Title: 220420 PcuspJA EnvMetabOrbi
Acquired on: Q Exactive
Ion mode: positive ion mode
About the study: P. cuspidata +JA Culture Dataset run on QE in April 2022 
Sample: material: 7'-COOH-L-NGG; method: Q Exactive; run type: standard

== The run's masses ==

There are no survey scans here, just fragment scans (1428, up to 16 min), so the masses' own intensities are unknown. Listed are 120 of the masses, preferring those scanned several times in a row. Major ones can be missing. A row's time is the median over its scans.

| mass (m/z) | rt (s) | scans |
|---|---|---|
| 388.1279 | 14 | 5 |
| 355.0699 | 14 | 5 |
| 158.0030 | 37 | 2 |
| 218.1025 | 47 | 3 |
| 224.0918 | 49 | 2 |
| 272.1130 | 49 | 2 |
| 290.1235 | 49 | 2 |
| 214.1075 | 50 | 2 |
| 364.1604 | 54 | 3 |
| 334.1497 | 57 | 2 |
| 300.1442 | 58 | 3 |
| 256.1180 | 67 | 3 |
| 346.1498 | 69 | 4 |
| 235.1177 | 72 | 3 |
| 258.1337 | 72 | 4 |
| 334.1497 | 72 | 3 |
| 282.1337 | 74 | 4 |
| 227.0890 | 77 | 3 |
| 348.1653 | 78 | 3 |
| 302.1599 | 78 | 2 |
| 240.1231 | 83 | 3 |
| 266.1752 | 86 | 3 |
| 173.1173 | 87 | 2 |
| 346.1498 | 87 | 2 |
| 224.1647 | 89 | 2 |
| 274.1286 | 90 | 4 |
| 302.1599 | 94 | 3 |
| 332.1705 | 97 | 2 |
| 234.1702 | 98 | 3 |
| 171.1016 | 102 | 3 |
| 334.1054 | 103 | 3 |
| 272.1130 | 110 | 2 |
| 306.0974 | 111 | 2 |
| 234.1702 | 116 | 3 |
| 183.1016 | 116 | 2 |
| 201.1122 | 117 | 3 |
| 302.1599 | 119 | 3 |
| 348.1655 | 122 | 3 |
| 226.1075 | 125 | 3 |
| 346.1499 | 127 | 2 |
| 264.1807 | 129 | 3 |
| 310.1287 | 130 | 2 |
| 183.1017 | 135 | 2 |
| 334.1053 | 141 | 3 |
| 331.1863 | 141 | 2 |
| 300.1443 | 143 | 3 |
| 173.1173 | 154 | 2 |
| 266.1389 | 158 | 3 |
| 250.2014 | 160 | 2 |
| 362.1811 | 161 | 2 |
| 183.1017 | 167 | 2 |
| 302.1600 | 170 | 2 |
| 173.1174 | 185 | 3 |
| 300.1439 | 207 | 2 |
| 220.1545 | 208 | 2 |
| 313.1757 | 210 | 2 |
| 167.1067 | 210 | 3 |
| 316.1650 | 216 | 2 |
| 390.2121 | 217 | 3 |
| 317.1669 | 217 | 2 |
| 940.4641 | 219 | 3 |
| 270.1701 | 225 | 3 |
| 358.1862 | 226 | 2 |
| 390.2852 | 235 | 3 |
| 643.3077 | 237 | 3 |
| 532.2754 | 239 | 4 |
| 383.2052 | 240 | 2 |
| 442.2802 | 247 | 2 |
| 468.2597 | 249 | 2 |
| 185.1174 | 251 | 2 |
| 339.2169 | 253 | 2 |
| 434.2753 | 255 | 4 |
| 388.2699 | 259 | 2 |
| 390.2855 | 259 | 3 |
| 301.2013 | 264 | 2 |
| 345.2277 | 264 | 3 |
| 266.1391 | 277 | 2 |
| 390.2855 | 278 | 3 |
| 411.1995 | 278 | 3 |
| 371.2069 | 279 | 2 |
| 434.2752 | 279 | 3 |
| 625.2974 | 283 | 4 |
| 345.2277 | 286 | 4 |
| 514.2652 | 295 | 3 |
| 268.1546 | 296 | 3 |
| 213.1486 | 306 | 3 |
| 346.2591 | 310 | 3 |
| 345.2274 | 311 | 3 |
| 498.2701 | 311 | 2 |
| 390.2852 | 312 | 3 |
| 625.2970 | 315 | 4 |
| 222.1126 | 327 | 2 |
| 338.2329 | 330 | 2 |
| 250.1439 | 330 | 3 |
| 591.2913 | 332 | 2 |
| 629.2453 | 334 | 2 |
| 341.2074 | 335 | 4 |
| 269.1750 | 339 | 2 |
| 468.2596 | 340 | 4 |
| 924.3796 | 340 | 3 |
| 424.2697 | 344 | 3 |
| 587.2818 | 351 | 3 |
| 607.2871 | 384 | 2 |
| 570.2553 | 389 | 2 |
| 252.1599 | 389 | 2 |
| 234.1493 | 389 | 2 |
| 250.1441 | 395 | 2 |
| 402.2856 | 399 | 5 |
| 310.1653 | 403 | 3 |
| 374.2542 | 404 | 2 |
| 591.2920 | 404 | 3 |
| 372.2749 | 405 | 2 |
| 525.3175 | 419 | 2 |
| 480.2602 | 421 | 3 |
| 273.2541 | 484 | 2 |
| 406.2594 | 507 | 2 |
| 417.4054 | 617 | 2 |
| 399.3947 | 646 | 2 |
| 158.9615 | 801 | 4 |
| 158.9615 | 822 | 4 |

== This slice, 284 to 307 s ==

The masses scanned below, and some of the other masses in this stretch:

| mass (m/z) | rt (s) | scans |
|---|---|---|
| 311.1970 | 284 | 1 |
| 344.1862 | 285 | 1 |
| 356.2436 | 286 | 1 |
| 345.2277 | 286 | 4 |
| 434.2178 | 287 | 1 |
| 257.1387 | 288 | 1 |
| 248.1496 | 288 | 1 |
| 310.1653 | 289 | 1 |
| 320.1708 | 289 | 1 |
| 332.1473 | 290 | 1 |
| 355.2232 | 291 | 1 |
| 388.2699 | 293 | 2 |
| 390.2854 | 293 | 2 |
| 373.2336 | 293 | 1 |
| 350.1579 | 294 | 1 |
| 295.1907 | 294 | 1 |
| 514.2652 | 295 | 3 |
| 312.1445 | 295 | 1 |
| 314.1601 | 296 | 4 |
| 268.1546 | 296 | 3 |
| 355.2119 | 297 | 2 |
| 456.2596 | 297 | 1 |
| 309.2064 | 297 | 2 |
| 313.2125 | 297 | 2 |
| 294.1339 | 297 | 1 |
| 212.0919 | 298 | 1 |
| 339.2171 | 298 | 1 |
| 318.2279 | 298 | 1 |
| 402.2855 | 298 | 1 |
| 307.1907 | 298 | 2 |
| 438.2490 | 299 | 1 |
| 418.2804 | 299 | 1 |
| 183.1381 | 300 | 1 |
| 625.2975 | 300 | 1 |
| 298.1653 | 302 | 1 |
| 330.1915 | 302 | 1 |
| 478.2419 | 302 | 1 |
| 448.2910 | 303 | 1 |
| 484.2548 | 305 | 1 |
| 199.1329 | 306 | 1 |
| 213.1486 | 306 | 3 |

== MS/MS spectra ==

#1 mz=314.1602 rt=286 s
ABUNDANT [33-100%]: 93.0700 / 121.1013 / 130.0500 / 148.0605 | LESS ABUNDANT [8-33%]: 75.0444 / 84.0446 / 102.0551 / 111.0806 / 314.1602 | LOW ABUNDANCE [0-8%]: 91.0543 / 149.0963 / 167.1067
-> Level 2: C15H23NO6 | [M+H]+ | CC(=CCNC(CCC(=O)O)C(=O)O)CCC=C(C)C(=O)O.
Fragment ions: 75.0444 C3H7O2+ | 84.0446 C4H6NO+ | 91.0543 C7H7+ | 93.0700 C7H9+ | 102.0551 C4H8NO2+ | 111.0806 C7H11O+ | 130.0500 C5H8NO3+ (C10H16O3 lost) | 148.0605 C5H10NO4+ (*NC(CCC(=O)O)C(=O)O) | 149.0963 C10H13O+ (C5H11NO5 lost) | 167.1067 C10H15O2+ (*CC=C(C)CCC=C(C)C(=O)O) | 314.1602 precursor

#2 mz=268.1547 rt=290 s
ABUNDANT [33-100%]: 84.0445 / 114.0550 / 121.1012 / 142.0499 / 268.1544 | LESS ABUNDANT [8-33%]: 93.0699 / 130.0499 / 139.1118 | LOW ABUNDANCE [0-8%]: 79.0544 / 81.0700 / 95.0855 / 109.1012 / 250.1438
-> Composition C14H22NO4+; not identified further. Estimated probability 1.00. Likely class: Carboxylic acids and derivatives.
Fragment ions: 79.0544 C6H7+ (C8H15NO4 lost) | 81.0700 C6H9+ (C8H13NO4 lost) | 84.0445 C4H6NO+ (C10H16O3 lost) | 93.0699 C7H9+ (C7H13NO4 lost) | 95.0855 C7H11+ (C7H11NO4 lost) | 114.0550 C5H8NO2+ (C9H14O2 lost) | 130.0499 C5H8NO3+ (C9H14O lost) | 139.1118 C9H15O+ (C5H7NO3 lost) | 142.0499 C6H8NO3+ (C8H14O lost) | 250.1438 C14H20NO3+ (H2O lost) | 268.1544 precursor

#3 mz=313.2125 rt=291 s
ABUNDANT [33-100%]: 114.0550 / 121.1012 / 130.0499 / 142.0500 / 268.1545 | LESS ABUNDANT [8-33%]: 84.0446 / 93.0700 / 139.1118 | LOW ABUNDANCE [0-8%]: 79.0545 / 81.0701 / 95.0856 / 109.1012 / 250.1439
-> Composition C16H29N2O4+; not identified further. Estimated probability 0.94.
Fragment ions: 81.0701 C6H9+ | 84.0446 C4H6NO+ | 93.0700 C7H9+ | 95.0856 C7H11+ | 114.0550 C5H8NO2+ (C11H21NO2 lost) | 130.0499 C5H8NO3+ (C11H21NO lost) | 139.1118 C9H15O+ (C7H14N2O3 lost) | 142.0500 C6H8NO3+ (C10H21NO lost) | 250.1439 C14H20NO3+ | 268.1545 C14H22NO4+ (C2H7N lost)

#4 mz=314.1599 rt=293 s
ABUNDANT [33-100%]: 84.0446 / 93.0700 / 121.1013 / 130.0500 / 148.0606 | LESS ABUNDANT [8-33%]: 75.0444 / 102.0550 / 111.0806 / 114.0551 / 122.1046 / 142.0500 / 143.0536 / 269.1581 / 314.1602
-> [M+H]+ of C15H23NO6; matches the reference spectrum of CC(=CCNC(CCC(=O)O)C(=O)O)CCC=C(C)C(=O)O.
Fragment ions: 75.0444 C3H7O2+ | 84.0446 C4H6NO+ | 93.0700 C7H9+ | 102.0550 C4H8NO2+ | 111.0806 C7H11O+ | 130.0500 C5H8NO3+ (C10H16O3 lost) | 148.0606 C5H10NO4+ (*NC(CCC(=O)O)C(=O)O) | 314.1602 precursor

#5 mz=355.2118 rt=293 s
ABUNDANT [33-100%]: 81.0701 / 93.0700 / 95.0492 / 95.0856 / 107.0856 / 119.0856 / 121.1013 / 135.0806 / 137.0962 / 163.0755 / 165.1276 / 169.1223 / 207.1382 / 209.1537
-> Composition C19H31O6+; not identified further. Estimated probability 1.00.
Fragment ions: 81.0701 C6H9+ | 93.0700 C7H9+ | 95.0492 C6H7O+ | 95.0856 C7H11+ | 107.0856 C8H11+ | 119.0856 C9H11+ | 135.0806 C9H11O+ | 163.0755 C10H11O2+ (C9H20O4 lost) | 165.1276 C11H17O+ (C8H14O5 lost) | 169.1223 C10H17O2+ (C9H14O4 lost) | 207.1382 C13H19O2+ (C6H12O4 lost) | 209.1537 C13H21O2+ (C6H10O4 lost)

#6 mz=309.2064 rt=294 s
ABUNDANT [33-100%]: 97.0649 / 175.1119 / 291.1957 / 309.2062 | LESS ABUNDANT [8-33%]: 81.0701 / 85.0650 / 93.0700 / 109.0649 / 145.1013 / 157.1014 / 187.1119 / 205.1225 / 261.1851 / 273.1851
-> Composition C18H29O4+; not identified further. Estimated probability 0.99.
Fragment ions: 81.0701 C6H9+ | 85.0650 C5H9O+ | 93.0700 C7H9+ | 97.0649 C6H9O+ | 109.0649 C7H9O+ | 145.1013 C11H13+ (C7H16O4 lost) | 157.1014 C12H13+ | 175.1119 C12H15O+ (C6H14O3 lost) | 205.1225 C13H17O2+ (C5H12O2 lost) | 261.1851 C17H25O2+ (CH4O2 lost) | 273.1851 C18H25O2+ (2 H2O lost) | 291.1957 C18H27O3+ (H2O lost) | 309.2062 precursor

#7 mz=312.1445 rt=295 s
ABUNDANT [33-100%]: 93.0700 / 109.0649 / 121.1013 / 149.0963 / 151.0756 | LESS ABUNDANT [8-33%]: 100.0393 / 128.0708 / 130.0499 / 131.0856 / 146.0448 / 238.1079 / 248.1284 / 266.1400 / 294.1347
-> Composition C15H22NO6+; not identified further. Estimated probability 1.00.
Fragment ions: 93.0700 C7H9+ | 100.0393 C4H6NO2+ | 109.0649 C7H9O+ | 128.0708 C6H10NO2+ (C9H12O4 lost) | 130.0499 C5H8NO3+ (C10H14O3 lost) | 131.0856 C10H11+ (C5H11NO6 lost) | 146.0448 C5H8NO4+ (C10H14O2 lost) | 149.0963 C10H13O+ (C5H9NO5 lost) | 151.0756 C9H11O2+ (C6H11NO4 lost) | 238.1079 C12H16NO4+ (C3H6O2 lost) | 248.1284 C14H18NO3+ (CH2O2 + H2O lost) | 266.1400 C14H20NO4+ (CH2O2 lost) | 294.1347 C15H20NO5+ (H2O lost)

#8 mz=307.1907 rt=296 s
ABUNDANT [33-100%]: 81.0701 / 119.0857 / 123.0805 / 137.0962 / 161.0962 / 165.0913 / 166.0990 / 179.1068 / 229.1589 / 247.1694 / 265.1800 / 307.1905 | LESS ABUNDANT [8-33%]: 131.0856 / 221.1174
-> Composition C18H27O4+; not identified further. Estimated probability 0.98.
Fragment ions: 81.0701 C6H9+ | 119.0857 C9H11+ (C9H16O4 lost) | 123.0805 C8H11O+ (C10H16O3 lost) | 131.0856 C10H11+ (C8H16O4 lost) | 161.0962 C11H13O+ (C7H14O3 lost) | 165.0913 C10H13O2+ (C8H14O2 lost) | 166.0990 C10H14O2+• | 179.1068 C11H15O2+ (C7H12O2 lost) | 221.1174 C13H17O3+ (C5H10O lost) | 229.1589 C16H21O+ (C2H6O3 lost) | 247.1694 C16H23O2+ (C2H4O2 lost) | 265.1800 C16H25O3+ (C2H2O lost) | 307.1905 precursor

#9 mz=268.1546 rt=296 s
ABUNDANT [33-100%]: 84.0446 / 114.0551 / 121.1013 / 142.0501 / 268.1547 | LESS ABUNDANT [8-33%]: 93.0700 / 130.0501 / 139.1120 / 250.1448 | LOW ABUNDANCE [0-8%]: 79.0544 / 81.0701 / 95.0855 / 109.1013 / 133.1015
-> Composition C14H22NO4+; not identified further. Estimated probability 1.00.
Fragment ions: 79.0544 C6H7+ (C8H15NO4 lost) | 81.0701 C6H9+ (C8H13NO4 lost) | 84.0446 C4H6NO+ (C10H16O3 lost) | 93.0700 C7H9+ (C7H13NO4 lost) | 95.0855 C7H11+ (C7H11NO4 lost) | 114.0551 C5H8NO2+ (C9H14O2 lost) | 130.0501 C5H8NO3+ (C9H14O lost) | 133.1015 C10H13+ (C4H9NO4 lost) | 139.1120 C9H15O+ (C5H7NO3 lost) | 142.0501 C6H8NO3+ (C8H14O lost) | 250.1448 C14H20NO3+ (H2O lost) | 268.1547 precursor

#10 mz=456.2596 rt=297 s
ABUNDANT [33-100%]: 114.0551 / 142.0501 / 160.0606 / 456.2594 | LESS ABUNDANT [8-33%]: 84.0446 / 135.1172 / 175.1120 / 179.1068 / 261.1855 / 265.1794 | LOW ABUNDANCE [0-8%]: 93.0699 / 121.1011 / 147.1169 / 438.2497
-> Tentative composition C23H38NO8+. Estimated probability 0.88.
Fragment ions: 84.0446 C4H6NO+ | 93.0699 C7H9+ | 114.0551 C5H8NO2+ | 135.1172 C10H15+ | 142.0501 C6H8NO3+ | 147.1169 C11H15+ | 160.0606 C6H10NO4+ | 175.1120 C12H15O+ | 179.1068 C11H15O2+ | 261.1855 C17H25O2+ (C6H13NO6 lost) | 265.1794 C16H25O3+ (C7H13NO5 lost) | 438.2497 C23H36NO7+ (H2O lost) | 456.2594 precursor

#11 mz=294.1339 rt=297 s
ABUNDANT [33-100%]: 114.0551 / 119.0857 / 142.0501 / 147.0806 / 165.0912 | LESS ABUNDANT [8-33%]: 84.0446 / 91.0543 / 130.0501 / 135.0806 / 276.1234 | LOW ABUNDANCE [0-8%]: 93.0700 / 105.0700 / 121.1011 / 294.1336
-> Composition C15H20NO5+; not identified further. Estimated probability 1.00. Likely class: Carboxylic acids and derivatives.
Fragment ions: 84.0446 C4H6NO+ | 91.0543 C7H7+ | 93.0700 C7H9+ | 105.0700 C8H9+ (C7H11NO5 lost) | 114.0551 C5H8NO2+ (C10H12O3 lost) | 119.0857 C9H11+ (C6H9NO5 lost) | 130.0501 C5H8NO3+ (C10H12O2 lost) | 135.0806 C9H11O+ (C6H9NO4 lost) | 142.0501 C6H8NO3+ (C9H12O2 lost) | 147.0806 C10H11O+ (C5H9NO4 lost) | 165.0912 C10H13O2+ (C5H7NO3 lost) | 276.1234 C15H18NO4+ (H2O lost) | 294.1336 precursor

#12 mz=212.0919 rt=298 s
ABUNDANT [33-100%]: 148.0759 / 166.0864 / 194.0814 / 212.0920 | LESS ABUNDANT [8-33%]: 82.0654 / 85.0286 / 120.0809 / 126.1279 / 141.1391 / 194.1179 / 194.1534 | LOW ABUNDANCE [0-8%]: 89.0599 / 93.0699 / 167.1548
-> Likely formula C10H13NO4 ([M+H]+, ion C10H14NO4+). Estimated probability 0.71.
Fragment ions: 82.0654 C5H8N+ (C5H6O4 lost) | 85.0286 C4H5O2+ (C6H9NO2 lost) | 89.0599 C4H9O2+ (C6H5NO2 lost) | 93.0699 C7H9+ (C3H5NO4 lost) | 120.0809 C8H10N+ (C2H4O4 lost) | 148.0759 C9H10NO+ (CH2O2 + H2O lost) | 166.0864 C9H12NO2+ (CH2O2 lost) | 194.0814 C10H12NO3+ (H2O lost) | 212.0920 precursor

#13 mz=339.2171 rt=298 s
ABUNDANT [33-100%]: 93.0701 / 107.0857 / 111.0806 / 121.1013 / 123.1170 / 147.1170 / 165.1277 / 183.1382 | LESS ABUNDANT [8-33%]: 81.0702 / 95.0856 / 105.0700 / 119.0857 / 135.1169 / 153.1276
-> Composition C19H31O5+; not identified further. Estimated probability 1.00.
Fragment ions: 81.0702 C6H9+ | 93.0701 C7H9+ | 95.0856 C7H11+ | 105.0700 C8H9+ | 107.0857 C8H11+ | 111.0806 C7H11O+ | 119.0857 C9H11+ | 123.1170 C9H15+ | 135.1169 C10H15+ | 147.1170 C11H15+ (C8H16O5 lost) | 153.1276 C10H17O+ (C9H14O4 lost) | 165.1277 C11H17O+ (C8H14O4 lost) | 183.1382 C11H19O2+ (C8H12O3 lost)

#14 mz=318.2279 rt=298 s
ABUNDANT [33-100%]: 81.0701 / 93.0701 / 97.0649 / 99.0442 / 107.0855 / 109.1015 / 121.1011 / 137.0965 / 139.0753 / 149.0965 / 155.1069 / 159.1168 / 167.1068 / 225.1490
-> Tentative composition C16H32NO5+. Estimated probability 0.54.
Fragment ions: 81.0701 C6H9+ | 93.0701 C7H9+ | 97.0649 C6H9O+ | 99.0442 C5H7O2+ | 107.0855 C8H11+ | 109.1015 C8H13+ | 139.0753 C8H11O2+ | 149.0965 C10H13O+ | 155.1069 C9H15O2+ (C7H17NO3 lost) | 159.1168 C12H15+ | 167.1068 C10H15O2+ | 225.1490 C13H21O3+

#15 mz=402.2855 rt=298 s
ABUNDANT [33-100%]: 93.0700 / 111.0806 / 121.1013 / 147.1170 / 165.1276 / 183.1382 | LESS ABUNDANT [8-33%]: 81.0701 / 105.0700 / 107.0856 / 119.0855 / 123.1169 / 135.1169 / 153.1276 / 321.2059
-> Likely formula C21H36O6 ([M+NH4]+, ion C21H40NO6+). Estimated probability 0.97.
Fragment ions: 81.0701 C6H9+ | 93.0700 C7H9+ | 105.0700 C8H9+ | 107.0856 C8H11+ | 111.0806 C7H11O+ | 119.0855 C9H11+ | 123.1169 C9H15+ | 135.1169 C10H15+ | 147.1170 C11H15+ | 153.1276 C10H17O+ | 165.1276 C11H17O+ | 183.1382 C11H19O2+ | 321.2059 C19H29O4+
Ranked candidates for C21H36O6 [M+NH4]+: CCC1C(O)CC2(OC1C)OC(C(C)C=CCCC(=O)O)C(C)C(O)C2C (in silico): 0.12 | CC(=O)C(O)C=C(C)CCCC(C)C(O)C(C)C(=O)C(C)(C)C(O)CC=O: 0.06 | none of these: 0.82

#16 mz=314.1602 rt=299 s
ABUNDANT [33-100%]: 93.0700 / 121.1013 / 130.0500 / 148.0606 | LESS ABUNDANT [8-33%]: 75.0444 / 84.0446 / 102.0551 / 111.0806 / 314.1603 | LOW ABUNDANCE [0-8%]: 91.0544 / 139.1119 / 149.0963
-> Level 2: C15H23NO6 | [M+H]+ | CC(=CCNC(CCC(=O)O)C(=O)O)CCC=C(C)C(=O)O.
Fragment ions: 75.0444 C3H7O2+ | 84.0446 C4H6NO+ | 91.0544 C7H7+ | 93.0700 C7H9+ | 102.0551 C4H8NO2+ | 111.0806 C7H11O+ | 130.0500 C5H8NO3+ (C10H16O3 lost) | 139.1119 C9H15O+ (C6H9NO5 lost) | 148.0606 C5H10NO4+ (*NC(CCC(=O)O)C(=O)O) | 149.0963 C10H13O+ (C5H11NO5 lost) | 314.1603 precursor

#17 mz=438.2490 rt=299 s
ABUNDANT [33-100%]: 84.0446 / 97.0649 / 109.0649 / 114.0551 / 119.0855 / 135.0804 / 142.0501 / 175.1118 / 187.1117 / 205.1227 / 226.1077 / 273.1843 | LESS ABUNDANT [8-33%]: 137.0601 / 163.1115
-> Likely formula C23H35NO7 ([M+H]+, ion C23H36NO7+). Estimated probability 0.71.
Fragment ions: 84.0446 C4H6NO+ | 97.0649 C6H9O+ | 109.0649 C7H9O+ | 114.0551 C5H8NO2+ | 119.0855 C9H11+ | 135.0804 C9H11O+ | 137.0601 C8H9O2+ | 142.0501 C6H8NO3+ | 163.1115 C11H15O+ | 175.1118 C12H15O+ | 187.1117 C13H15O+ | 205.1227 C13H17O2+ | 226.1077 C11H16NO4+ | 273.1843 C18H25O2+ (C5H11NO5 lost)

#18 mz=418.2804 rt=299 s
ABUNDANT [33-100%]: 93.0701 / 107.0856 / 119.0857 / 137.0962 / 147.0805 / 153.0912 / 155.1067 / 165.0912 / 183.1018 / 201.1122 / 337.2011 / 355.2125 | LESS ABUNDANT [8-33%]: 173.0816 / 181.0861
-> Tentative composition C21H40NO7+. Estimated probability 0.59.
Fragment ions: 93.0701 C7H9+ | 107.0856 C8H11+ | 119.0857 C9H11+ | 147.0805 C10H11O+ | 153.0912 C9H13O2+ | 155.1067 C9H15O2+ | 165.0912 C10H13O2+ | 173.0816 C8H13O4+ | 181.0861 C10H13O3+ | 183.1018 C10H15O3+ | 201.1122 C10H17O4+ | 337.2011 C19H29O5+ | 355.2125 C19H31O6+

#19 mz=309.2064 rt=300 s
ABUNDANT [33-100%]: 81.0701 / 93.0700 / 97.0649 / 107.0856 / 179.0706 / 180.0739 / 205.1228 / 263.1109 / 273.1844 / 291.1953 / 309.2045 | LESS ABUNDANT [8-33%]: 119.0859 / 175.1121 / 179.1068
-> Mass differences fit H2O to 291.1953, 2 H2O to 273.1844. Fragments with one fitting formula: 119.0859 C9H11+, 107.0856 C8H11+, 97.0649 C6H9O+, 93.0700 C7H9+, 81.0701 C6H9+. No formula scored well. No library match.

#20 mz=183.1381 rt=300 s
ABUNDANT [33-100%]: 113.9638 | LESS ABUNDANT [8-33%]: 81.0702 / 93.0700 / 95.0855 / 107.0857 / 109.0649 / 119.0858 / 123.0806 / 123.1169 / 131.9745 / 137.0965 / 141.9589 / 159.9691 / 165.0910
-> Likely formula C11H18O2 ([M+H]+, ion C11H19O2+). Estimated probability 0.73.
Fragment ions: 81.0702 C6H9+ (C5H10O2 lost) | 93.0700 C7H9+ (C4H10O2 lost) | 95.0855 C7H11+ (C4H8O2 lost) | 107.0857 C8H11+ (C3H8O2 lost) | 109.0649 C7H9O+ (C4H10O lost) | 119.0858 C9H11+ | 123.0806 C8H11O+ (C3H8O lost) | 123.1169 C9H15+ (C2H4O2 lost)

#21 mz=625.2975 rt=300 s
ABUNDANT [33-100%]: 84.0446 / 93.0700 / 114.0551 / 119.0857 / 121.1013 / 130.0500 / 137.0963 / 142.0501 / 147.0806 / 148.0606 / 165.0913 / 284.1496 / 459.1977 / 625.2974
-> Fragments with one fitting formula: 165.0913 C10H13O2+, 148.0606 C5H10NO4+, 142.0501 C6H8NO3+, 130.0500 C5H8NO3+, 119.0857 C9H11+, 114.0551 C5H8NO2+, 93.0700 C7H9+, 84.0446 C4H6NO+. Formula candidates: C30H45N2O12+, score 0.37. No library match.

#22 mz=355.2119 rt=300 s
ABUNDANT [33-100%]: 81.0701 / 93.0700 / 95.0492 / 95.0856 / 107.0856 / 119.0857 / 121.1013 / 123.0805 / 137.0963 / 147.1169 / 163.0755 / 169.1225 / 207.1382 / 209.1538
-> Composition C19H31O6+; not identified further. Estimated probability 1.00.
Fragment ions: 81.0701 C6H9+ | 93.0700 C7H9+ | 95.0492 C6H7O+ | 95.0856 C7H11+ | 107.0856 C8H11+ | 119.0857 C9H11+ | 123.0805 C8H11O+ | 147.1169 C11H15+ | 163.0755 C10H11O2+ (C9H20O4 lost) | 169.1225 C10H17O2+ (C9H14O4 lost) | 207.1382 C13H19O2+ (C6H12O4 lost) | 209.1538 C13H21O2+ (C6H10O4 lost)

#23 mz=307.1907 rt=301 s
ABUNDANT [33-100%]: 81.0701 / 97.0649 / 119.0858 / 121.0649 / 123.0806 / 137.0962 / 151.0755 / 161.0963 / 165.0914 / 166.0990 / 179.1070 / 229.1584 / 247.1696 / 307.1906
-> Composition C18H27O4+; not identified further. Estimated probability 0.98.
Fragment ions: 81.0701 C6H9+ | 97.0649 C6H9O+ | 119.0858 C9H11+ (C9H16O4 lost) | 121.0649 C8H9O+ (C10H18O3 lost) | 123.0806 C8H11O+ (C10H16O3 lost) | 151.0755 C9H11O2+ (C9H16O2 lost) | 161.0963 C11H13O+ (C7H14O3 lost) | 165.0914 C10H13O2+ (C8H14O2 lost) | 166.0990 C10H14O2+• | 179.1070 C11H15O2+ (C7H12O2 lost) | 229.1584 C16H21O+ (C2H6O3 lost) | 247.1696 C16H23O2+ (C2H4O2 lost) | 307.1906 precursor

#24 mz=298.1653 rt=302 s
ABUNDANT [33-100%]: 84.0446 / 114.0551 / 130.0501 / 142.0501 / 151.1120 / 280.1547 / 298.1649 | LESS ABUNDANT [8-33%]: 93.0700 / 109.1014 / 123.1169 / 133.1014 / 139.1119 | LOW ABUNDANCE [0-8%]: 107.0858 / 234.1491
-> Composition C15H24NO5+; not identified further. Estimated probability 1.00.
Fragment ions: 84.0446 C4H6NO+ | 93.0700 C7H9+ | 107.0858 C8H11+ (C7H13NO5 lost) | 109.1014 C8H13+ (C7H11NO5 lost) | 114.0551 C5H8NO2+ (C10H16O3 lost) | 123.1169 C9H15+ (C6H9NO5 lost) | 130.0501 C5H8NO3+ (C10H16O2 lost) | 133.1014 C10H13+ (C5H11NO5 lost) | 139.1119 C9H15O+ (C6H9NO4 lost) | 142.0501 C6H8NO3+ (C9H16O2 lost) | 151.1120 C10H15O+ (C5H9NO4 lost) | 234.1491 C14H20NO2+ (CH2O2 + H2O lost) | 280.1547 C15H22NO4+ (H2O lost) | 298.1649 precursor

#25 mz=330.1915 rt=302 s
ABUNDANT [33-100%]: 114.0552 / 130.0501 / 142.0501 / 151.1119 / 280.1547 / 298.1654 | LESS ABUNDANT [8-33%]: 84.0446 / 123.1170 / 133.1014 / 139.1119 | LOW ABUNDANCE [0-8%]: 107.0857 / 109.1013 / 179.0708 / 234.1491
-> Likely formula C16H27NO6 ([M+H]+, ion C16H28NO6+). Estimated probability 0.93.
Fragment ions: 84.0446 C4H6NO+ | 107.0857 C8H11+ | 109.1013 C8H13+ | 114.0552 C5H8NO2+ | 123.1170 C9H15+ | 130.0501 C5H8NO3+ | 133.1014 C10H13+ (C6H15NO6 lost) | 139.1119 C9H15O+ (C7H13NO5 lost) | 142.0501 C6H8NO3+ (C10H20O3 lost) | 151.1119 C10H15O+ (C6H13NO5 lost) | 179.0708 C10H11O3+ | 234.1491 C14H20NO2+ | 280.1547 C15H22NO4+ | 298.1654 C15H24NO5+ (CH4O lost)

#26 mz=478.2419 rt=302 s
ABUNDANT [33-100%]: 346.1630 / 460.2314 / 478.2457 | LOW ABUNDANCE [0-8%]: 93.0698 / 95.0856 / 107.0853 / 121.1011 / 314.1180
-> Mass differences fit H2O to 460.2314. Formula candidates: C23H37NNaO8+, score 0.88. If right, neutral C23H37NO8, [M+Na]+. Assuming C23H37NNaO8+: assigned ions: 460.2314 C23H35NNaO7+, 346.1630 C17H25NNaO5+, 93.0698 C7H9+. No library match.

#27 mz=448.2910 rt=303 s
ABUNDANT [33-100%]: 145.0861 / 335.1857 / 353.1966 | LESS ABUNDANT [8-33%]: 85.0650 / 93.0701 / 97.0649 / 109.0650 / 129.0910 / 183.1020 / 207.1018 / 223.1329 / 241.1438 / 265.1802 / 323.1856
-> Likely formula C22H38O8 ([M+NH4]+, ion C22H42NO8+). Estimated probability 0.95.
Fragment ions: 85.0650 C5H9O+ | 93.0701 C7H9+ | 97.0649 C6H9O+ | 109.0650 C7H9O+ | 129.0910 C7H13O2+ | 145.0861 C7H13O3+ | 183.1020 C10H15O3+ | 207.1018 C12H15O3+ | 223.1329 C13H19O3+ | 241.1438 C13H21O4+ | 335.1857 C19H27O5+ | 353.1966 C19H29O6+

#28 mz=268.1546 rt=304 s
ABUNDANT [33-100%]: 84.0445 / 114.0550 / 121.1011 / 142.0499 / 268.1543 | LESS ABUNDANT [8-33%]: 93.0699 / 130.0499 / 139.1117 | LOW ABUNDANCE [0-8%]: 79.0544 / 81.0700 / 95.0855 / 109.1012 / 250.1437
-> Composition C14H22NO4+; not identified further. Estimated probability 1.00.
Fragment ions: 79.0544 C6H7+ (C8H15NO4 lost) | 81.0700 C6H9+ (C8H13NO4 lost) | 84.0445 C4H6NO+ (C10H16O3 lost) | 93.0699 C7H9+ (C7H13NO4 lost) | 95.0855 C7H11+ (C7H11NO4 lost) | 114.0550 C5H8NO2+ (C9H14O2 lost) | 130.0499 C5H8NO3+ (C9H14O lost) | 139.1117 C9H15O+ (C5H7NO3 lost) | 142.0499 C6H8NO3+ (C8H14O lost) | 268.1543 precursor

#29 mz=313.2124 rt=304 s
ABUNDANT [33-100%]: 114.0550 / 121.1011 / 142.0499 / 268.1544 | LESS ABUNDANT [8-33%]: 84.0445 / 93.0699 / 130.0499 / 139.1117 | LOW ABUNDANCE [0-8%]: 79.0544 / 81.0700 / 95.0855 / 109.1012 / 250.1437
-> Composition C16H29N2O4+; not identified further. Estimated probability 0.94.
Fragment ions: 81.0700 C6H9+ | 84.0445 C4H6NO+ | 93.0699 C7H9+ | 114.0550 C5H8NO2+ (C11H21NO2 lost) | 130.0499 C5H8NO3+ (C11H21NO lost) | 139.1117 C9H15O+ (C7H14N2O3 lost) | 142.0499 C6H8NO3+ (C10H21NO lost) | 250.1437 C14H20NO3+ | 268.1544 C14H22NO4+ (C2H7N lost)

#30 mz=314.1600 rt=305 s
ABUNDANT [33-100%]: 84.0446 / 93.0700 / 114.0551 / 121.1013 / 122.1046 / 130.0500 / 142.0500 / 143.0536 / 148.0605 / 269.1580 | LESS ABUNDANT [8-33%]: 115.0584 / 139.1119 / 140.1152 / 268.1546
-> Likely formula C15H23NO6 ([M+H]+, ion C15H24NO6+). Estimated probability 0.88. Likely class: Carboxylic acids and derivatives.
Fragment ions: 84.0446 C4H6NO+ | 93.0700 C7H9+ | 114.0551 C5H8NO2+ | 130.0500 C5H8NO3+ (C10H16O3 lost) | 139.1119 C9H15O+ (C6H9NO5 lost) | 142.0500 C6H8NO3+ (C9H16O3 lost) | 148.0605 C5H10NO4+ (C10H14O2 lost) | 268.1546 C14H22NO4+ (CH2O2 lost)
Ranked candidates for C15H23NO6 [M+H]+: CC(=CCNC(CCC(=O)O)C(=O)O)CCC=C(C)C(=O)O: 0.20 | none of these: 0.80

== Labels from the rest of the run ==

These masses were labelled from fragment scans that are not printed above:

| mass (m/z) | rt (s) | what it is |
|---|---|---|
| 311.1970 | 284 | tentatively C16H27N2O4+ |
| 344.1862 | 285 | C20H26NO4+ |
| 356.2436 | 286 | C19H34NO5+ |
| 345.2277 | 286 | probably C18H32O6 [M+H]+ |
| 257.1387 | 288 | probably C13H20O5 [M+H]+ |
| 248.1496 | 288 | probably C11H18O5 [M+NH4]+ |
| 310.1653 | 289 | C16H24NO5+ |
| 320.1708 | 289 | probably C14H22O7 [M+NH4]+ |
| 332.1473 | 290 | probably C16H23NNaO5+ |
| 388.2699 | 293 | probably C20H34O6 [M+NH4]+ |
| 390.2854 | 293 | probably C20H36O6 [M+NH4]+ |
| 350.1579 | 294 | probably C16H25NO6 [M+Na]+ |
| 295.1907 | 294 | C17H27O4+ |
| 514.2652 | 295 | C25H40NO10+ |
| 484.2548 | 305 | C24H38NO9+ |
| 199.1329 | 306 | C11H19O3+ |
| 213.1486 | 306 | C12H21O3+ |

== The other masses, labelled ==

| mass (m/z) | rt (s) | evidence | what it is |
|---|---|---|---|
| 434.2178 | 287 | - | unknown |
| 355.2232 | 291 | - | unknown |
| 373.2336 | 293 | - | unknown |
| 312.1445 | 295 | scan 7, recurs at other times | C15H22NO6+ (perhaps background, or a peak's tail) |
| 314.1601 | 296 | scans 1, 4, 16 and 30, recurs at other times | putatively CC(=CCNC(CCC(=O)O)C(=O)O)CCC=C(C)C(=O)O, C15H23NO6 [M+H]+ (perhaps background, or a peak's tail) |
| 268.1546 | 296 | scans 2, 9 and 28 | C14H22NO4+ |
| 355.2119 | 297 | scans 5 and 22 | C19H31O6+ |
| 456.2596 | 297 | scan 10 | tentatively C23H38NO8+ |
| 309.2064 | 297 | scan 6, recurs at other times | C18H29O4+ (perhaps background, or a peak's tail) |
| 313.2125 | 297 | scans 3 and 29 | C16H29N2O4+ |
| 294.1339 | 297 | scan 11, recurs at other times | C15H20NO5+ (perhaps background, or a peak's tail) |
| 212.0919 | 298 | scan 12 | probably C10H13NO4 [M+H]+ |
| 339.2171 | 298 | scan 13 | C19H31O5+ |
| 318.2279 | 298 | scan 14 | tentatively C16H32NO5+ |
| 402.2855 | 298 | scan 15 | probably C21H36O6 [M+NH4]+ |
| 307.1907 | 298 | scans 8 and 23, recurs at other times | C18H27O4+ (perhaps background, or a peak's tail) |
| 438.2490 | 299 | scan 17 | probably C23H35NO7 [M+H]+ |
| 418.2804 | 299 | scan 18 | tentatively C21H40NO7+ |
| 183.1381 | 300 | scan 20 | probably C11H18O2 [M+H]+ |
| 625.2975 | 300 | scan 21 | unknown |
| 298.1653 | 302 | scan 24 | C15H24NO5+ |
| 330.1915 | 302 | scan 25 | probably C16H27NO6 [M+H]+ |
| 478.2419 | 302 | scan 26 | unknown |
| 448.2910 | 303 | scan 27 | probably C22H38O8 [M+NH4]+ |